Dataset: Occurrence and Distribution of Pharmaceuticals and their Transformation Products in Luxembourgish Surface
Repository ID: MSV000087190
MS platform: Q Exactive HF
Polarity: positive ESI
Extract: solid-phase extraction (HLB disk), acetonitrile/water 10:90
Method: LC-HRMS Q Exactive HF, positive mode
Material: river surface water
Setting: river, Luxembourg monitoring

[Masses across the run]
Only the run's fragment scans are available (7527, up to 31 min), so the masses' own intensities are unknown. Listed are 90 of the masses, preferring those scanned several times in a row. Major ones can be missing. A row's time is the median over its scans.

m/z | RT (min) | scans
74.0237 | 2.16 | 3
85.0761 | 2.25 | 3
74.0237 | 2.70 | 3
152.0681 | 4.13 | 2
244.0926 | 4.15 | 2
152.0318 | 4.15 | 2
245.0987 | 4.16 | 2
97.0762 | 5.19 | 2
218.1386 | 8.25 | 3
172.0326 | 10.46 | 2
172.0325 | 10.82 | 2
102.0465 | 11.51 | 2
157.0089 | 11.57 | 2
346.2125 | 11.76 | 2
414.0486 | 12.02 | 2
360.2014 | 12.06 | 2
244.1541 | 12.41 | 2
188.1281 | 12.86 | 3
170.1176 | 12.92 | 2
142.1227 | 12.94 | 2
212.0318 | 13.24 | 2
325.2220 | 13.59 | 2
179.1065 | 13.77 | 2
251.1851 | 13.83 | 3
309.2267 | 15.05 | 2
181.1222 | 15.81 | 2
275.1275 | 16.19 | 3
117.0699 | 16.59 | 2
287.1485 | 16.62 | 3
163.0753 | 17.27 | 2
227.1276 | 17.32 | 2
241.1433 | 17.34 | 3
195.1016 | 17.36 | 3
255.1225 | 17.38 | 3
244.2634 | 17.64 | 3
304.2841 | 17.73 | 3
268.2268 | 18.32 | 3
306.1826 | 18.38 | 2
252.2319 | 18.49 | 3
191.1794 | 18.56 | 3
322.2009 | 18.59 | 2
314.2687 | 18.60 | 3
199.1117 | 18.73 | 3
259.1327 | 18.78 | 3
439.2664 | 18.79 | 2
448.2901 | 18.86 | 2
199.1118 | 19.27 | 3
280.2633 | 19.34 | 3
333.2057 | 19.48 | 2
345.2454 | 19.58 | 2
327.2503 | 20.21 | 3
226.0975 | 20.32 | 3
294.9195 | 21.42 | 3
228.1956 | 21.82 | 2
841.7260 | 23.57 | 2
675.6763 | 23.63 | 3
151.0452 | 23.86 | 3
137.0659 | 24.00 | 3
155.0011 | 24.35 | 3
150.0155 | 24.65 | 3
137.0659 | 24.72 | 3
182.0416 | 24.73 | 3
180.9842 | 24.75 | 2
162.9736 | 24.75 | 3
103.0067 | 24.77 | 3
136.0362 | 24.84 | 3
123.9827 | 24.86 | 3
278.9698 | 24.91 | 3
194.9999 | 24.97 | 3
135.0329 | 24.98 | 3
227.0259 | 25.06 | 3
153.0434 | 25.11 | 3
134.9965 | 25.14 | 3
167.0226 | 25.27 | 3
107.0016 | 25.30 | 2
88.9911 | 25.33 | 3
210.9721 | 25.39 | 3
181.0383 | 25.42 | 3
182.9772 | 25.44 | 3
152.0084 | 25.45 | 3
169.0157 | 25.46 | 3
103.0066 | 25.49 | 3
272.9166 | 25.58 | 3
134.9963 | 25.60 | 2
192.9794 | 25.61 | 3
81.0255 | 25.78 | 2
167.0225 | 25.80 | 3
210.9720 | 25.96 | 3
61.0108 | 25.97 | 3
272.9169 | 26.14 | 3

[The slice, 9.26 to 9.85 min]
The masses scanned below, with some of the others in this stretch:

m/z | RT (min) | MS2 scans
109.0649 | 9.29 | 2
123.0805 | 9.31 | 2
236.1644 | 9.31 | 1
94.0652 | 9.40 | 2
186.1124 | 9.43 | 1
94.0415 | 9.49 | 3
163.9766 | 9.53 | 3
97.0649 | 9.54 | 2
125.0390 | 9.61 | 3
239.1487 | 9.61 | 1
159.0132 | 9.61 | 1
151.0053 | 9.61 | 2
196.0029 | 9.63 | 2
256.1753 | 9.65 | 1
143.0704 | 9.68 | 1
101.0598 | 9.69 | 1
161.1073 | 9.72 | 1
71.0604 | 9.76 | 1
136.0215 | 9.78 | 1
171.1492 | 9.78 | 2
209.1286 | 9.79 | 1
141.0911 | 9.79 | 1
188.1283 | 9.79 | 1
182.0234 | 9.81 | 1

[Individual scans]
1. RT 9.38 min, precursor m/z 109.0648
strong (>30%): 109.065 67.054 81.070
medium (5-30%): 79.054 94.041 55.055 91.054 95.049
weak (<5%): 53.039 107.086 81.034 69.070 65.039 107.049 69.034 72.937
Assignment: Composition C7H9O+; not identified further. Confidence 1.00.
Annotated peaks:
  53.039: C4H5+
  55.055: C4H7+
  67.054: C5H7+
  79.054: C6H7+
  81.070: C6H9+
  91.054: C7H7+
  94.041: C6H6O+•
  95.049: C6H7O+
  109.065: C7H9O+ precursor

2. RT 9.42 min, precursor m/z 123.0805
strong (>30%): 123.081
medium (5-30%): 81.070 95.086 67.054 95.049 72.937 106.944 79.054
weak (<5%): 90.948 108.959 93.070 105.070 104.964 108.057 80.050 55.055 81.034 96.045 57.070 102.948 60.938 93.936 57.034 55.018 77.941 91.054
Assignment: Likely formula C8H10O ([M+H]+, ion C8H11O+). Confidence 0.96. Class: Phenols.
Annotated peaks:
  55.055: C4H7+
  57.070: C4H9+
  67.054: C5H7+
  79.054: C6H7+
  81.034: C5H5O+
  81.070: C6H9+
  93.070: C7H9+
  95.049: C6H7O+
  95.086: C7H11+
  105.070: C8H9+
  123.081: C8H11O+ precursor
Candidates for C8H10O [M+H]+, with the chance of each:
  3,4-Xylenol, Cc1ccc(O)cc1C (6%)
  2-Methylbenzyl alcohol, Cc1ccccc1CO (4%)
  2,4-dimethylphenol, Cc1ccc(O)c(C)c1 (4%)
  4-Ethylphenol, CCc1ccc(O)cc1 (4%)
  2,6-Xylenol, Cc1cccc(C)c1O (4%)
  other (78%)

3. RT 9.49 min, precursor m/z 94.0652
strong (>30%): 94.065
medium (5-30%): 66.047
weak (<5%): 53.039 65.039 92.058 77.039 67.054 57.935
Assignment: Composition C6H8N+; not identified further. Confidence 1.00.
Annotated peaks:
  53.039: C4H5+
  65.039: C5H5+
  67.054: C5H7+
  77.039: C6H5+

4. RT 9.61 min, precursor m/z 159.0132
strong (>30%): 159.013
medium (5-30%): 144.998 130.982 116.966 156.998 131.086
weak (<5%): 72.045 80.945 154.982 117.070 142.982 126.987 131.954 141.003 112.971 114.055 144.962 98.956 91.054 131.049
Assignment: Precursor loses C2H4 to 130.982, C3H6 to 116.966. Formula: undetermined. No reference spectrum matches.

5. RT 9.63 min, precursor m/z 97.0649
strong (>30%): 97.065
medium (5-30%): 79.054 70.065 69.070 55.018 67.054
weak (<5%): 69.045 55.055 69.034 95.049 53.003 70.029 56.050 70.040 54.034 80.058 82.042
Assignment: Precursor loses H2O to 79.054, CO to 69.070, CH2O to 67.054, C3H6 to 55.018. By mass alone: 95.049 C6H7O+, 79.054 C6H7+, 69.070 C5H9+, 69.045 C3H5N2+, 69.034 C4H5O+, 67.054 C5H7+, 56.050 C3H6N+, 55.055 C4H7+, 55.018 C3H3O+. Formula: undetermined. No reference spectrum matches.

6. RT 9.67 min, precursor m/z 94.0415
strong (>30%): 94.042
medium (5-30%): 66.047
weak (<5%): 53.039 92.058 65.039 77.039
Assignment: Precursor loses CO to 66.047. By mass alone: 77.039 C6H5+, 65.039 C5H5+, 53.039 C4H5+. Formula: undetermined. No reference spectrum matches.

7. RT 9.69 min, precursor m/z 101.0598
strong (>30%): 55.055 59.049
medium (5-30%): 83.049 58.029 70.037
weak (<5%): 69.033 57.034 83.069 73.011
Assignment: Likely formula C5H8O2 ([M+H]+, ion C5H9O2+). Confidence 1.00.
Annotated peaks:
  55.055: C4H7+
  59.049: C3H7O+
  69.033: C4H5O+
  83.049: C5H7O+
Candidates for C5H8O2 [M+H]+, with the chance of each:
  5-valerolactone, O=C1CCCCO1 (13%)
  Gamma-Valerolactone, CC1CCC(=O)O1 (7%)
  Glutaraldehyde, O=CCCCC=O (5%)
  Acetylacetone, CC(=O)CC(C)=O (4%)
  other (71%)

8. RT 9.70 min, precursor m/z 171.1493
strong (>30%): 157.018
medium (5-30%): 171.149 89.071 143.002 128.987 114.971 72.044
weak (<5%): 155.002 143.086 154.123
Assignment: Best ion formula, uncertain: C9H19N2O+. Some main peaks are unassigned, so the spectrum may be mixed.

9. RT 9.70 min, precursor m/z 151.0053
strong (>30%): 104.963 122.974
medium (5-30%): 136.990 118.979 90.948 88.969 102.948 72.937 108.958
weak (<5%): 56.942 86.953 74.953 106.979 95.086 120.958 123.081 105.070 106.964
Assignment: Reads as inorganic or metal-containing ion. Confidence 0.80.

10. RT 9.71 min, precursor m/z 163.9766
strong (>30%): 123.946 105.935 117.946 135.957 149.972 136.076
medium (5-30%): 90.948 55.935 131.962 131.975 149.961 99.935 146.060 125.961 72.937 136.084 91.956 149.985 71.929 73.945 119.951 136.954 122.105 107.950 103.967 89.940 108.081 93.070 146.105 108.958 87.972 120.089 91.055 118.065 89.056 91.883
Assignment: Reads as inorganic or metal-containing ion. Confidence 0.80.

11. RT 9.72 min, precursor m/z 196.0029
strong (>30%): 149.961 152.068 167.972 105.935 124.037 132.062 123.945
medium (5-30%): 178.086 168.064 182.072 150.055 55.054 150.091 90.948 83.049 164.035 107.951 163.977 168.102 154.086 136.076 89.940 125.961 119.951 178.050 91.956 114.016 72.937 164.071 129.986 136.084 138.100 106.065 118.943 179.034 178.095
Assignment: Probably not a sample metabolite as such: iron adduct ion, FeC4H12O5+. A better scan would help confirm this. Confidence 0.95.

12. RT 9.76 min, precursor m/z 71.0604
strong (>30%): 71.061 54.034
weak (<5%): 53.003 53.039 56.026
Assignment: [M+H]+ of C3H6N2; a weak lead is Aminopropionitrile, N#CCCN or something close to it. Confidence 0.51.
Annotated peaks:
  54.034: C3H4N+
  71.061: C3H7N2+ precursor
Candidates for C3H6N2 [M+H]+, with the chance of each:
  Aminopropionitrile, N#CCCN (48%)
  other (52%)

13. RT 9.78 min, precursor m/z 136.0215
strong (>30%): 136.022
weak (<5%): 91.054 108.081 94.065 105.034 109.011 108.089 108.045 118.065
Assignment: Best ion formula, uncertain: C7H6NS+.

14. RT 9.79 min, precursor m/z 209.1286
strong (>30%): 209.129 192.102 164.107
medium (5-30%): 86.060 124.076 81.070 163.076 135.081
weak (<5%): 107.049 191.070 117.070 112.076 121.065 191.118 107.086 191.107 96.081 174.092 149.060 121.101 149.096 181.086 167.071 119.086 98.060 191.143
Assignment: Composition C11H17N2O2+; not identified further. Confidence 0.99.
Annotated peaks:
  81.070: C6H9+
  86.060: C4H8NO+
  107.049: C7H7O+
  124.076: C7H10NO+
  135.081: C9H11O+
  163.076: C10H11O2+
  164.107: C10H14NO+
  192.102: C11H14NO2+
  209.129: C11H17N2O2+ precursor

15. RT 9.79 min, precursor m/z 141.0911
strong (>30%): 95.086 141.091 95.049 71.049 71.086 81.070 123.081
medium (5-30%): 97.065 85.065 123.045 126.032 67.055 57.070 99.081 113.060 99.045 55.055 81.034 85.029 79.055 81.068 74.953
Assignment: Composition C8H13O2+; not identified further. Confidence 1.00.
Annotated peaks:
  55.055: C4H7+
  57.070: C4H9+
  67.055: C5H7+
  71.049: C4H7O+
  71.086: C5H11+
  79.055: C6H7+
  81.034: C5H5O+
  81.070: C6H9+
  85.029: C4H5O2+
  85.065: C5H9O+
  95.049: C6H7O+
  95.086: C7H11+
  97.065: C6H9O+
  99.045: C5H7O2+
  99.081: C6H11O+
  113.060: C6H9O2+
  123.081: C8H11O+
  141.091: C8H13O2+ precursor

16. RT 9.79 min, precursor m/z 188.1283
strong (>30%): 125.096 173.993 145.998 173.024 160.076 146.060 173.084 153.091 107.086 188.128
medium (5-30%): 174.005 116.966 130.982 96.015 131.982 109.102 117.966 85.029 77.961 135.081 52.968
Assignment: Composition C9H18NO3+; not identified further.

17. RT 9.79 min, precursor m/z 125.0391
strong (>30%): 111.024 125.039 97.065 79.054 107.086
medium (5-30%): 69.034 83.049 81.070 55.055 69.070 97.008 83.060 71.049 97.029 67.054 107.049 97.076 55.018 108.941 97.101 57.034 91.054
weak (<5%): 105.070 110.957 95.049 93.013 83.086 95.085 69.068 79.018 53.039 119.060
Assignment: Precursor loses C2H4 to 97.008. Formula: undetermined. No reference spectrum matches.

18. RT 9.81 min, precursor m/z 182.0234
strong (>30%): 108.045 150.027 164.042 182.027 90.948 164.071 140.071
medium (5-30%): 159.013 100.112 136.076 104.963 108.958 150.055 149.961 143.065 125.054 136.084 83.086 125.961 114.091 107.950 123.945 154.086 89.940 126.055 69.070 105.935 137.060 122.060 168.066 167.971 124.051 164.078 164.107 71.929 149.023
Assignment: Probably not a sample metabolite as such: iron adduct ion, FeC4H14O4+. A better scan would help confirm this. Confidence 0.88.

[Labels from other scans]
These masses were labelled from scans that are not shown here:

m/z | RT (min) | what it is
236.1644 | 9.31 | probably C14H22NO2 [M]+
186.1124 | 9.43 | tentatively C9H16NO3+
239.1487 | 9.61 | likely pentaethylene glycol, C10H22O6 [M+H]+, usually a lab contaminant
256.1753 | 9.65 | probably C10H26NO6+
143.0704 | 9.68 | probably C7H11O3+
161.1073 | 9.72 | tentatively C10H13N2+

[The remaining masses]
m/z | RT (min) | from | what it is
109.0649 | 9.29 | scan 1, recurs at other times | C7H9O+ (perhaps background, or a peak's tail)
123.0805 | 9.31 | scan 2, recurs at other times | probably C8H10O [M+H]+ (perhaps background, or a peak's tail)
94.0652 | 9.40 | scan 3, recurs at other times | C6H8N+ (perhaps background, or a peak's tail)
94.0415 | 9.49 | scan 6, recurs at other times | unknown (perhaps background, or a peak's tail)
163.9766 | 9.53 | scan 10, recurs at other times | probably an inorganic or metal-containing ion (perhaps background, or a peak's tail)
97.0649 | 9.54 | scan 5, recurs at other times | unknown (perhaps background, or a peak's tail)
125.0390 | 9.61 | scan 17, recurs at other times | unknown (perhaps background, or a peak's tail)
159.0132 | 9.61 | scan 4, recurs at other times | unknown (perhaps background, or a peak's tail)
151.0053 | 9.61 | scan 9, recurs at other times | probably an inorganic or metal-containing ion (perhaps background, or a peak's tail)
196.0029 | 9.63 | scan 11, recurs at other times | probably an iron adduct ion (perhaps background, or a peak's tail)
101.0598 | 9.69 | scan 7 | probably C5H8O2 [M+H]+
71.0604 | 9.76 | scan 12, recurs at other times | tentatively Aminopropionitrile or an isomer, C3H6N2 [M+H]+ (perhaps background, or a peak's tail)
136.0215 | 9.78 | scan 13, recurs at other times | tentatively C7H6NS+ (perhaps background, or a peak's tail)
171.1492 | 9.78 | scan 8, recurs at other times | tentatively C9H19N2O+ (the spectrum may be mixed) (perhaps background, or a peak's tail)
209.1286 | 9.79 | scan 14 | C11H17N2O2+
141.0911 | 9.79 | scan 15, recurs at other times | C8H13O2+ (perhaps background, or a peak's tail)
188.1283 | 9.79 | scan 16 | probably C9H18NO3+
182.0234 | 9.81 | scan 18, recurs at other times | probably an iron adduct ion (perhaps background, or a peak's tail)